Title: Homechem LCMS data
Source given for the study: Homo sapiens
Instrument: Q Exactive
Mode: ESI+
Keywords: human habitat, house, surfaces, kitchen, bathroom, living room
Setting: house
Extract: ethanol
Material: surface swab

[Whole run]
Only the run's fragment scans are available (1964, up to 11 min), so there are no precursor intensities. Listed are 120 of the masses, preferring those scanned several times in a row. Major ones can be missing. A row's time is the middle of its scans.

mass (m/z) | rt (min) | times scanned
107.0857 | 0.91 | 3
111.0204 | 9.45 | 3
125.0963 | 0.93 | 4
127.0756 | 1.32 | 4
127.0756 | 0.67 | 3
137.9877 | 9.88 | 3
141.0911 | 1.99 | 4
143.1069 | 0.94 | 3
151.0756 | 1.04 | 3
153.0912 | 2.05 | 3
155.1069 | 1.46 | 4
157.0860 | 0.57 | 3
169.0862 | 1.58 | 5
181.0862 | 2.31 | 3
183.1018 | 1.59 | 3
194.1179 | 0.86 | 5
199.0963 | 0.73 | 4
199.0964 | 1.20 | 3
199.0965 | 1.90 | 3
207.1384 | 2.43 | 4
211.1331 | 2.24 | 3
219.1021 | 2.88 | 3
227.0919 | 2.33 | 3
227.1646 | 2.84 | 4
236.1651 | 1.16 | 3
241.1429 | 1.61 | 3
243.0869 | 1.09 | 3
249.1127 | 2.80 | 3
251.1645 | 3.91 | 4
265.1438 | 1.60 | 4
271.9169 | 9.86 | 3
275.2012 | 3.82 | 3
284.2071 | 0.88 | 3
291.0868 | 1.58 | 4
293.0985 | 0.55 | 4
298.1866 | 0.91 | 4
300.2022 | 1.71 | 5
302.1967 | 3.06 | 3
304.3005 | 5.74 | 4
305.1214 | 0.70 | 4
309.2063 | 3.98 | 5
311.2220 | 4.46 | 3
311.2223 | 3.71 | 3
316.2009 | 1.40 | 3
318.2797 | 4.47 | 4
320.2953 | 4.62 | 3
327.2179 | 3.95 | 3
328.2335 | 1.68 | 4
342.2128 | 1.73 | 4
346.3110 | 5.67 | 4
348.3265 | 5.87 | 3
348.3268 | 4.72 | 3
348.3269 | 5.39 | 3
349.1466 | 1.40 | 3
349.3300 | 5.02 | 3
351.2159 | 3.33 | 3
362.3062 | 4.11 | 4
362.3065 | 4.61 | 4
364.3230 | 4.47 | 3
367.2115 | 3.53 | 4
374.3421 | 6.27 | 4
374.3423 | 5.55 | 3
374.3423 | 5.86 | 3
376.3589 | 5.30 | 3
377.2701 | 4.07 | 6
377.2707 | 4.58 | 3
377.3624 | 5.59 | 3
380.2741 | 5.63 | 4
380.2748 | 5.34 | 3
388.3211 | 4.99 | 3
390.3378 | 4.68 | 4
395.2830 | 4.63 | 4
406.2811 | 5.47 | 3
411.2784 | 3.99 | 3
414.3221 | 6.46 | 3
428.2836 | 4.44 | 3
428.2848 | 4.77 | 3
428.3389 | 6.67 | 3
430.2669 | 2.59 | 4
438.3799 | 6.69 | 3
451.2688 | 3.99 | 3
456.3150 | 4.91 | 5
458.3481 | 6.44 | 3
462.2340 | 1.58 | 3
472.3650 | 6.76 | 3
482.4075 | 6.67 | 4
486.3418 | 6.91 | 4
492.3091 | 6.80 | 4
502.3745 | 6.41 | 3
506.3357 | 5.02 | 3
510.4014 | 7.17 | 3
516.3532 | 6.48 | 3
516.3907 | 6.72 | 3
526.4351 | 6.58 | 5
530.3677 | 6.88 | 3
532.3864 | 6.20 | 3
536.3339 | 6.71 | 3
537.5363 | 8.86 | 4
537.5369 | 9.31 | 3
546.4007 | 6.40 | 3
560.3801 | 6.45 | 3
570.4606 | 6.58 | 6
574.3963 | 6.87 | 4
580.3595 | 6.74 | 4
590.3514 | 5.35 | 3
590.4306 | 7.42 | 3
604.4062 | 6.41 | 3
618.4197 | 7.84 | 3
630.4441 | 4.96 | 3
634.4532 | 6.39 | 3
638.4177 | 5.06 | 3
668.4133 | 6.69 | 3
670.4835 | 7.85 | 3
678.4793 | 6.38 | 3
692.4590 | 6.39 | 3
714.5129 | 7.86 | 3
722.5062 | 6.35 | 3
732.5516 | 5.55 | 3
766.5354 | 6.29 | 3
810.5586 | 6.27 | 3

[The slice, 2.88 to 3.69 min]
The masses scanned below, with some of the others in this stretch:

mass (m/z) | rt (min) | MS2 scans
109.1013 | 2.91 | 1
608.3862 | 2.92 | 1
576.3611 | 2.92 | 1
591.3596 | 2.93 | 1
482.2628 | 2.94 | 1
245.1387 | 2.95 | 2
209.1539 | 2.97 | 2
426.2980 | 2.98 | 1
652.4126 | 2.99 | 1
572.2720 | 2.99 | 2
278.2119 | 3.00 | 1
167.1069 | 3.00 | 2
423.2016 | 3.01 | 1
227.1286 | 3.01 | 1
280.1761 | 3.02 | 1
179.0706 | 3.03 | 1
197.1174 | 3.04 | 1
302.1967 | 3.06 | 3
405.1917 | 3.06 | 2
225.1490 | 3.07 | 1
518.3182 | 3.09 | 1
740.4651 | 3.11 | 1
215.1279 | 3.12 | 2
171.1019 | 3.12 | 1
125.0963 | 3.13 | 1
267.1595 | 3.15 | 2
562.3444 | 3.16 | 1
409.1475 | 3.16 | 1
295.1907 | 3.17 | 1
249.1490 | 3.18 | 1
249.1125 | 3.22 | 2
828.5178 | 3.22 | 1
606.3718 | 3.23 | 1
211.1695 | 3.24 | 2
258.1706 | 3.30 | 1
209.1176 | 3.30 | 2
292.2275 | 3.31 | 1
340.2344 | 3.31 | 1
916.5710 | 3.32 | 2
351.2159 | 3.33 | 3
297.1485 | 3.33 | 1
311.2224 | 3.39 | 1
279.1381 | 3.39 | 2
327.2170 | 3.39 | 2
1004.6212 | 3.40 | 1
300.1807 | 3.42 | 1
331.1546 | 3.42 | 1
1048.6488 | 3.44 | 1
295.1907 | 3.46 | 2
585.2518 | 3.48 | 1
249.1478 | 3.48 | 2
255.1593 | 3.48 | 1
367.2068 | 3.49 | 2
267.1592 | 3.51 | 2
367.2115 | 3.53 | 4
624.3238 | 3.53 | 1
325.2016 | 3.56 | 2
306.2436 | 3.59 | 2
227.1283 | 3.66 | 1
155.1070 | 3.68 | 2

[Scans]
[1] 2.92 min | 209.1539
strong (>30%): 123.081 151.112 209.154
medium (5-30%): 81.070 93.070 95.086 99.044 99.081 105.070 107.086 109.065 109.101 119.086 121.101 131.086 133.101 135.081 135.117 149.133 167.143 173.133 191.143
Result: Composition C13H21O2+; not identified further. Confidence 1.00.
Fragment ions:
209.154 precursor
191.143 C13H19O+
173.133 C13H17+
167.143 C11H19O+
151.112 C10H15O+
149.133 C11H17+
135.117 C10H15+
135.081 C9H11O+
133.101 C10H13+
131.086 C10H11+
123.081 C8H11O+
121.101 C9H13+
119.086 C9H11+
109.101 C8H13+
109.065 C7H9O+
107.086 C8H11+
105.070 C8H9+
99.081 C6H11O+
99.044 C5H7O2+
95.086 C7H11+
93.070 C7H9+
81.070 C6H9+

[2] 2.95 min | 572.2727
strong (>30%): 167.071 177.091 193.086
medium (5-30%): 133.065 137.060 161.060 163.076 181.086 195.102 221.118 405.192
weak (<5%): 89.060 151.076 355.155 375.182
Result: Ion C27H42NO12+, likely [M+NH4]+ of C27H38O12; structure open. Confidence 0.98.
Fragment ions:
405.192 C22H29O7+
375.182 C21H27O6+
221.118 C13H17O3+
195.102 C11H15O3+
193.086 C11H13O3+
181.086 C10H13O3+
177.091 C11H13O2+
167.071 C9H11O3+
163.076 C10H11O2+
161.060 C10H9O2+
151.076 C9H11O2+
137.060 C8H9O2+
133.065 C9H9O+

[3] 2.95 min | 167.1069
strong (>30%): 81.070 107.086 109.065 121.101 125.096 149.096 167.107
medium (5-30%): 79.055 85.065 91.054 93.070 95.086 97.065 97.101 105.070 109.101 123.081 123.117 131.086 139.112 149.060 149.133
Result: Composition C10H15O2+; not identified further. Confidence 1.00.
Fragment ions:
167.107 precursor
149.096 C10H13O+
139.112 C9H15O+
131.086 C10H11+
125.096 C8H13O+
123.117 C9H15+
123.081 C8H11O+
121.101 C9H13+
109.101 C8H13+
109.065 C7H9O+
107.086 C8H11+
105.070 C8H9+
97.101 C7H13+
97.065 C6H9O+
95.086 C7H11+
93.070 C7H9+
91.054 C7H7+
85.065 C5H9O+
81.070 C6H9+
79.055 C6H7+

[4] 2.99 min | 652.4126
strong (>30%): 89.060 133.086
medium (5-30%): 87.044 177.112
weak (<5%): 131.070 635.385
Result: Level 3: C28H58O15 | [M+NH4]+ | HO-PEG14-OH or isomer | OCCOCCOCCOCCOCCOCCOCCOCCOCCOCCOCCOCCOCCOCCO.
Fragment ions:
635.385 C28H59O15+
177.112 C8H17O4+
133.086 C6H13O3+
131.070 C6H11O3+
89.060 C4H9O2+
87.044 C4H7O2+

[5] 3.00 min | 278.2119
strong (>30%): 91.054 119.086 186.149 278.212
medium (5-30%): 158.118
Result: Composition C17H28NO2+; not identified further. Confidence 0.99.
Fragment ions:
278.212 precursor
186.149 C10H20NO2+
158.118 C8H16NO2+
119.086 C9H11+
91.054 C7H7+

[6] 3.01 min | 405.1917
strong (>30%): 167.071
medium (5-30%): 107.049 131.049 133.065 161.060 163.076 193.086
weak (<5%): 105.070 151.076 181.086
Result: Composition C22H29O7+; not identified further. Confidence 1.00.
Fragment ions:
193.086 C11H13O3+
181.086 C10H13O3+
167.071 C9H11O3+
163.076 C10H11O2+
161.060 C10H9O2+
133.065 C9H9O+
131.049 C9H7O+
107.049 C7H7O+

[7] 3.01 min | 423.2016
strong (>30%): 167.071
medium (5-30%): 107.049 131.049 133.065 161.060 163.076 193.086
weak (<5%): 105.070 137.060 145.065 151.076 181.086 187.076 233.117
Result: [M+H]+ of C22H30O8; best candidate, uncertain: 5,5'-Dimethoxysecoisolariciresinol, COc1cc(CC(CO)C(CO)Cc2cc(OC)c(O)c(OC)c2)cc(OC)c1O. Confidence 0.56. Class: Dibenzylbutane lignans.
Chance of each structure for C22H30O8 [M+H]+:
5,5'-Dimethoxysecoisolariciresinol, COc1cc(CC(CO)C(CO)Cc2cc(OC)c(O)c(OC)c2)cc(OC)c1O 0.56
COc1cc(CC(O)C(O)CC(O)CCc2cc(OC)c(O)c(OC)c2)ccc1O 0.04
none of these 0.40
Fragment ions:
193.086 C11H13O3+
181.086 C10H13O3+
167.071 C9H11O3+
163.076 C10H11O2+
161.060 C10H9O2+
133.065 C9H9O+
131.049 C9H7O+
107.049 C7H7O+

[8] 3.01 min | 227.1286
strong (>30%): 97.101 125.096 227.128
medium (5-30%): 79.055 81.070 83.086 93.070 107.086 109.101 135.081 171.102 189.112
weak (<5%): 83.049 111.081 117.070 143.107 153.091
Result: Composition C12H19O4+; not identified further. May be an in-source fragment. Confidence 1.00.
Fragment ions:
227.128 precursor
189.112 C9H17O4+
171.102 C9H15O3+
153.091 C9H13O2+
143.107 C8H15O2+
135.081 C9H11O+
125.096 C8H13O+
117.070 C9H9+
109.101 C8H13+
107.086 C8H11+
97.101 C7H13+
93.070 C7H9+
83.086 C6H11+
81.070 C6H9+
79.055 C6H7+

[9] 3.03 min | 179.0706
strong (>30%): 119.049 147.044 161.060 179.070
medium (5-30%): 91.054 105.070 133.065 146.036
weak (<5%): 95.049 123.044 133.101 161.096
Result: C10H10O3, seen as [M+H]+. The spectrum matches Coniferyl aldehyde, c1c(C=CC=O)ccc(O)c1OC (MSI level 2). Regioisomers cannot be ruled out by MS2.
Fragment ions:
179.070 precursor
161.060 C10H9O2+
147.044 C9H7O2+ coumaroyl acylium
133.065 C9H9O+
123.044 C7H7O2+ (*c1ccc(O)c(OC)c1)
119.049 C8H7O+
105.070 C8H9+
95.049 C6H7O+
91.054 C7H7+ benzyl/tropylium

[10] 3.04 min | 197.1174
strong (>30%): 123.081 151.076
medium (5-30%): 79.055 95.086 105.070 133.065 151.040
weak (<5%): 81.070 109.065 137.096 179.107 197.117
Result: Composition C11H17O3+; not identified further. Confidence 1.00.
Fragment ions:
197.117 precursor
151.076 C9H11O2+
137.096 C9H13O+
133.065 C9H9O+
123.081 C8H11O+
109.065 C7H9O+
105.070 C8H9+
95.086 C7H11+
79.055 C6H7+

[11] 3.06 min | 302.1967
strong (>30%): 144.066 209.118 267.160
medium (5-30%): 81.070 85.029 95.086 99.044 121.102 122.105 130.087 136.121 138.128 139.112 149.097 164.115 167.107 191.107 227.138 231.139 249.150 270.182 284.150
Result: Composition C15H28NO5+; not identified further. Confidence 1.00.
Fragment ions:
267.160 C15H23O4+
249.150 C15H21O3+
231.139 C15H19O2+
209.118 C12H17O3+
191.107 C12H15O2+
167.107 C10H15O2+
149.097 C10H13O+
139.112 C9H15O+
121.102 C9H13+
99.044 C5H7O2+
95.086 C7H11+
85.029 C4H5O2+
81.070 C6H9+

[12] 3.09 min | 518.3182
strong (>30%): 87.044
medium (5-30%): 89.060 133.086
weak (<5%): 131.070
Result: Ion C22H48NO12+, likely [M+NH4]+ of C22H44O12; structure open. Confidence 1.00. Class: Carboxylic acids and derivatives.
Chance of each structure for C22H44O12 [M+NH4]+:
CC(=O)OCCOCCOCCOCCOCCOCCOCCOCCOCCOCCO (in silico) 0.21
COC(=O)CCOCCOCCOCCOCCOCCOCCOCCOCCOCCO 0.03
none of these 0.76
Fragment ions:
133.086 C6H13O3+
131.070 C6H11O3+
89.060 C4H9O2+
87.044 C4H7O2+

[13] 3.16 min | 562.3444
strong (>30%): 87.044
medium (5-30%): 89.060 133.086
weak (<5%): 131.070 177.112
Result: Ion C24H52NO13+, likely [M+NH4]+ of C24H48O13; structure open. Confidence 1.00.
Chance of each structure for C24H48O13 [M+NH4]+:
CC(=O)OCCOCCOCCOCCOCCOCCOCCOCCOCCOCCOCCO (in silico) 0.22
none of these 0.78
Fragment ions:
133.086 C6H13O3+
89.060 C4H9O2+
87.044 C4H7O2+

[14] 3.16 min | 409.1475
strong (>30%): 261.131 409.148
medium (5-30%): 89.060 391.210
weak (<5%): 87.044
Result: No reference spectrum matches. Candidate ion formulas, none certain: C18H26NaO9+, score 0.20; C24H25O4S+, score 0.14. Fragments with one fitting formula: 89.060 C4H9O2+.

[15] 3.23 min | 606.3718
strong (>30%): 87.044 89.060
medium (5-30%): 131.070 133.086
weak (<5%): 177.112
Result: Ion C26H56NO14+, likely [M+NH4]+ of C26H52O14; structure open. Confidence 1.00.
Chance of each structure for C26H52O14 [M+NH4]+:
CC(=O)OCCOCCOCCOCCOCCOCCOCCOCCOCCOCCOCCOCCO (in silico) 0.23
none of these 0.77
Fragment ions:
177.112 C8H17O4+
133.086 C6H13O3+
131.070 C6H11O3+
89.060 C4H9O2+
87.044 C4H7O2+

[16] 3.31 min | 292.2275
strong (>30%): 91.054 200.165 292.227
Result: Ion C18H30NO2+, likely [M+H]+ of C18H29NO2; structure open. Confidence 0.92.
Fragment ions:
292.227 precursor
200.165 C11H22NO2+
91.054 C7H7+

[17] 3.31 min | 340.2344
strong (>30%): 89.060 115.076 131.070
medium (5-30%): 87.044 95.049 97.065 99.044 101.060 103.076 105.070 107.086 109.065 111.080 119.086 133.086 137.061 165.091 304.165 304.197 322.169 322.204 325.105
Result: Ion C15H34NO7+, likely [M+NH4]+ of C15H30O7; structure open. A better scan would help confirm this. Confidence 0.77.
Fragment ions:
165.091 C10H13O2+
137.061 C8H9O2+
133.086 C6H13O3+
131.070 C6H11O3+
119.086 C9H11+
115.076 C6H11O2+
111.080 C7H11O+
109.065 C7H9O+
107.086 C8H11+
105.070 C8H9+
103.076 C5H11O2+
101.060 C5H9O2+
99.044 C5H7O2+
97.065 C6H9O+
95.049 C6H7O+
89.060 C4H9O2+
87.044 C4H7O2+

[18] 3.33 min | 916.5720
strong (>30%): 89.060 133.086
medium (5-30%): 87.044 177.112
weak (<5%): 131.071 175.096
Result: [M+NH4]+ of C40H82O21, probably OCCOCCOCCOCCOCCOCCOCCOCCOCCOCCOCCOCCOCCOCCOCCOCCOCCOCCOCCOCCO. Confidence 0.77.
Chance of each structure for C40H82O21 [M+NH4]+:
OCCOCCOCCOCCOCCOCCOCCOCCOCCOCCOCCOCCOCCOCCOCCOCCOCCOCCOCCOCCO 0.77
none of these 0.23
Fragment ions:
177.112 C8H17O4+ (*CCOCCOCCOCCO)
175.096 C8H15O4+
133.086 C6H13O3+ (*CCOCCOCCO)
131.071 C6H11O3+
89.060 C4H9O2+ (*CCOCCO)
87.044 C4H7O2+

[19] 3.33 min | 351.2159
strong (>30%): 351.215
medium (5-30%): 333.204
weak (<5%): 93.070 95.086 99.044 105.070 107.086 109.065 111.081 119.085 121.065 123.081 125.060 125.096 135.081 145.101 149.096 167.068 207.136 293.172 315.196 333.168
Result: Ion C18H32NaO5+, likely [M+Na]+ of C18H32O5; structure open. A better scan would help confirm this. Confidence 0.91.
Fragment ions:
351.215 precursor
333.204 C18H30NaO4+
293.172 C15H26NaO4+
207.136 C11H20NaO2+
167.068 C7H12NaO3+
149.096 C10H13O+
145.101 C11H13+
135.081 C9H11O+
125.096 C8H13O+
125.060 C7H9O2+
123.081 C8H11O+
121.065 C8H9O+
119.085 C9H11+
111.081 C7H11O+
109.065 C7H9O+
107.086 C8H11+
105.070 C8H9+
99.044 C5H7O2+
95.086 C7H11+
93.070 C7H9+

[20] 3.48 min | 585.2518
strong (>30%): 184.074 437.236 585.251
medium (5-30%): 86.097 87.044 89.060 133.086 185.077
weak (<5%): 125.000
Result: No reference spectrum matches. No confident formula. Fragments with one fitting formula: 133.086 C6H13O3+, 89.060 C4H9O2+, 87.044 C4H7O2+, 86.097 C5H12N+.

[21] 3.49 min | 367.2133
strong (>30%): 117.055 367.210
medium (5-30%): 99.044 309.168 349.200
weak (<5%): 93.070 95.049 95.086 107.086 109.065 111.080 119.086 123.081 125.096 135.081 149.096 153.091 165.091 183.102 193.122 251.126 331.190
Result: Best ion formula, uncertain: C20H31O6+. A better scan would help confirm this. Confidence 0.87.
Fragment ions:
367.210 precursor
331.190 C20H27O4+
193.122 C12H17O2+
183.102 C10H15O3+
165.091 C10H13O2+
153.091 C9H13O2+
149.096 C10H13O+
135.081 C9H11O+
125.096 C8H13O+
123.081 C8H11O+
119.086 C9H11+
117.055 C5H9O3+
111.080 C7H11O+
109.065 C7H9O+
107.086 C8H11+
99.044 C5H7O2+
95.086 C7H11+
95.049 C6H7O+
93.070 C7H9+

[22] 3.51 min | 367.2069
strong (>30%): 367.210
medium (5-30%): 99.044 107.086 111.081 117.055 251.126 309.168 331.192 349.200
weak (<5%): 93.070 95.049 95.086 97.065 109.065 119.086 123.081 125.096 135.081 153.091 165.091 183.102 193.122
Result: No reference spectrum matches. No confident formula. Fragments with one fitting formula: 135.081 C9H11O+, 125.096 C8H13O+, 123.081 C8H11O+, 119.086 C9H11+, 117.055 C5H9O3+, 111.081 C7H11O+, 109.065 C7H9O+, 107.086 C8H11+, 99.044 C5H7O2+, 97.065 C6H9O+, 95.086 C7H11+, 95.049 C6H7O+, 93.070 C7H9+.

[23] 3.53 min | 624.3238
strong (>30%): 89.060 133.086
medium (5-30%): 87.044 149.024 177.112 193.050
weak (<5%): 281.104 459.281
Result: Ion C28H50NO14+, likely [M+NH4]+ of C28H46O14; structure open. Confidence 0.99.
Chance of each structure for C28H46O14 [M+NH4]+:
O=C(O)c1ccccc1C(=O)OCCOCCOCCOCCOCCOCCOCCOCCOCCOCCO (in silico) 0.11
none of these 0.89
Fragment ions:
193.050 C10H9O4+
177.112 C8H17O4+
149.024 C8H5O3+
133.086 C6H13O3+
89.060 C4H9O2+
87.044 C4H7O2+

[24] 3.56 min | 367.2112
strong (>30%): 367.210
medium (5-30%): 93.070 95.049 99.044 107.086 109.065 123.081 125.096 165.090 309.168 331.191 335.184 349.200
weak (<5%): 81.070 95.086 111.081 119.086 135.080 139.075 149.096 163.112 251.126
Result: Composition C20H31O6+; not identified further. A better scan would help confirm this. Confidence 0.92.
Fragment ions:
367.210 precursor
349.200 C20H29O5+
331.191 C20H27O4+
163.112 C11H15O+
149.096 C10H13O+
139.075 C8H11O2+
135.080 C9H11O+
125.096 C8H13O+
123.081 C8H11O+
119.086 C9H11+
111.081 C7H11O+
109.065 C7H9O+
107.086 C8H11+
99.044 C5H7O2+
95.086 C7H11+
95.049 C6H7O+
93.070 C7H9+
81.070 C6H9+

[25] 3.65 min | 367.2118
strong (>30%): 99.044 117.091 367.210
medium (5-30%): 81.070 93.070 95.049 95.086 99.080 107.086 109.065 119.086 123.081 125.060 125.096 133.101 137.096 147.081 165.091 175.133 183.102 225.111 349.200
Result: Best ion formula, uncertain: C20H31O6+. A better scan would help confirm this. Confidence 0.89.
Fragment ions:
367.210 precursor
349.200 C20H29O5+
183.102 C10H15O3+
175.133 C9H19O3+
165.091 C10H13O2+
147.081 C10H11O+
137.096 C9H13O+
133.101 C10H13+
125.096 C8H13O+
125.060 C7H9O2+
123.081 C8H11O+
119.086 C9H11+
117.091 C6H13O2+
109.065 C7H9O+
107.086 C8H11+
99.080 C6H11O+
99.044 C5H7O2+
95.086 C7H11+
95.049 C6H7O+
93.070 C7H9+
81.070 C6H9+

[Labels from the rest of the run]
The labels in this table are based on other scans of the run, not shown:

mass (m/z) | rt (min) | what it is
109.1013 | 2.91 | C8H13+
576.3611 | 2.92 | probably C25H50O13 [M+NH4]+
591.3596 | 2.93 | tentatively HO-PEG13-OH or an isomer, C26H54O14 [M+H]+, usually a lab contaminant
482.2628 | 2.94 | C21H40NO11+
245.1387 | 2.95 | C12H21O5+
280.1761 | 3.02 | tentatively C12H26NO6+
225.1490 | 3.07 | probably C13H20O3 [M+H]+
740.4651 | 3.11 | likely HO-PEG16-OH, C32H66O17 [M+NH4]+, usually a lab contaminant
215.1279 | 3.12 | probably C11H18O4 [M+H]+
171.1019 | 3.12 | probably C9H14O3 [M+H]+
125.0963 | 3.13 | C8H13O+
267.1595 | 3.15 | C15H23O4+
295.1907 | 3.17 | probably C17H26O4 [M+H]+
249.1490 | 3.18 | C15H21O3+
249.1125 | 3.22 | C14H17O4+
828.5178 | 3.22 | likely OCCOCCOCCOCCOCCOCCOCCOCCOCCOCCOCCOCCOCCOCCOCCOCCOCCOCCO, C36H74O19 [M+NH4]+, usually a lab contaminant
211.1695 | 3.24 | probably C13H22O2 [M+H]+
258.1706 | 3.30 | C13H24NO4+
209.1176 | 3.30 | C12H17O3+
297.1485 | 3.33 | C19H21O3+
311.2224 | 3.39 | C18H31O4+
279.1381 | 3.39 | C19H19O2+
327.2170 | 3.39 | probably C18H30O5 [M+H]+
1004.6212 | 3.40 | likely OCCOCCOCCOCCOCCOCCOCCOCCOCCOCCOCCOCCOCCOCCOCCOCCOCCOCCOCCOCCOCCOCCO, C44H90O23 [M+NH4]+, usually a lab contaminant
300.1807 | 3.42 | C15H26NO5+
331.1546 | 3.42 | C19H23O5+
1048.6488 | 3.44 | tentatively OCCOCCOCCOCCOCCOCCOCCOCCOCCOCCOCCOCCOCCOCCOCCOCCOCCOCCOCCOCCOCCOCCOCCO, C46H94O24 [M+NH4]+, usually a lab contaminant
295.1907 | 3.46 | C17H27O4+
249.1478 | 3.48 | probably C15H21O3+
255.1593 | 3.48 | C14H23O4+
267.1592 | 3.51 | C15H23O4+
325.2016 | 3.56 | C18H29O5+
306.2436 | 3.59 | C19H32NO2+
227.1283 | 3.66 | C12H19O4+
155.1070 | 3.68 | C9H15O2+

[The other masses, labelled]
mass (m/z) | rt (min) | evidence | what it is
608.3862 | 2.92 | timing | probably [M+NH4]+ of the molecule that gives 591.3596 (tentatively HO-PEG13-OH or an isomer), usually a lab contaminant
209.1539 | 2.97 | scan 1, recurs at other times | C13H21O2+ (perhaps background, or a peak's tail)
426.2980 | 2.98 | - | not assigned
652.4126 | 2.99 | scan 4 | tentatively HO-PEG14-OH or an isomer, C28H58O15 [M+NH4]+, usually a lab contaminant
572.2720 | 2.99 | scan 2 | probably C27H38O12 [M+NH4]+
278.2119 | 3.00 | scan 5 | C17H28NO2+
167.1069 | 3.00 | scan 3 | C10H15O2+
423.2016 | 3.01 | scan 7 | tentatively 5,5'-Dimethoxysecoisolariciresinol, C22H30O8 [M+H]+
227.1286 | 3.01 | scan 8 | C12H19O4+
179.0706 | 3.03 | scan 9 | putatively Coniferyl aldehyde, C10H10O3 [M+H]+
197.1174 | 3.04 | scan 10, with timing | probably [M+H-H2O]+ of the molecule that gives 215.1279 (C11H18O4)
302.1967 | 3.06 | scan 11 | C15H28NO5+
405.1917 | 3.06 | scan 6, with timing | probably [M+H-H2O]+ of the molecule that gives 423.2016 (tentatively 5,5'-Dimethoxysecoisolariciresinol)
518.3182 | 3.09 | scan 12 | probably C22H44O12 [M+NH4]+
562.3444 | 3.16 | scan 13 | probably C24H48O13 [M+NH4]+
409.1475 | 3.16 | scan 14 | not assigned
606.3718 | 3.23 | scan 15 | probably C26H52O14 [M+NH4]+
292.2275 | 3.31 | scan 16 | probably C18H29NO2 [M+H]+
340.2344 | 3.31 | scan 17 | probably C15H30O7 [M+NH4]+
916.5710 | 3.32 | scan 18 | likely OCCOCCOCCOCCOCCOCCOCCOCCOCCOCCOCCOCCOCCOCCOCCOCCOCCOCCOCCOCCO, C40H82O21 [M+NH4]+, usually a lab contaminant
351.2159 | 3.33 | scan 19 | probably C18H32O5 [M+Na]+
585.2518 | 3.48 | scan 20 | not assigned
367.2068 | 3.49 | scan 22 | not assigned
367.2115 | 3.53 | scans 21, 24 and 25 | tentatively C20H31O6+
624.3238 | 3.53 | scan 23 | probably C28H46O14 [M+NH4]+

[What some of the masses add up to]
- At 2.93 min, 2 masses probably come from one molecule, tentatively HO-PEG13-OH or an isomer (C26H54O14), usually a lab contaminant: 591.3596 [M+H]+ and 608.3862 [M+NH4]+.
- At 3.01 min, 2 masses probably come from one molecule, tentatively 5,5'-Dimethoxysecoisolariciresinol (C22H30O8): 423.2016 [M+H]+ and 405.1917 [M+H-H2O]+.
- At 3.12 min, 2 masses probably come from one molecule, C11H18O4: 215.1279 [M+H]+ and 197.1174 [M+H-H2O]+.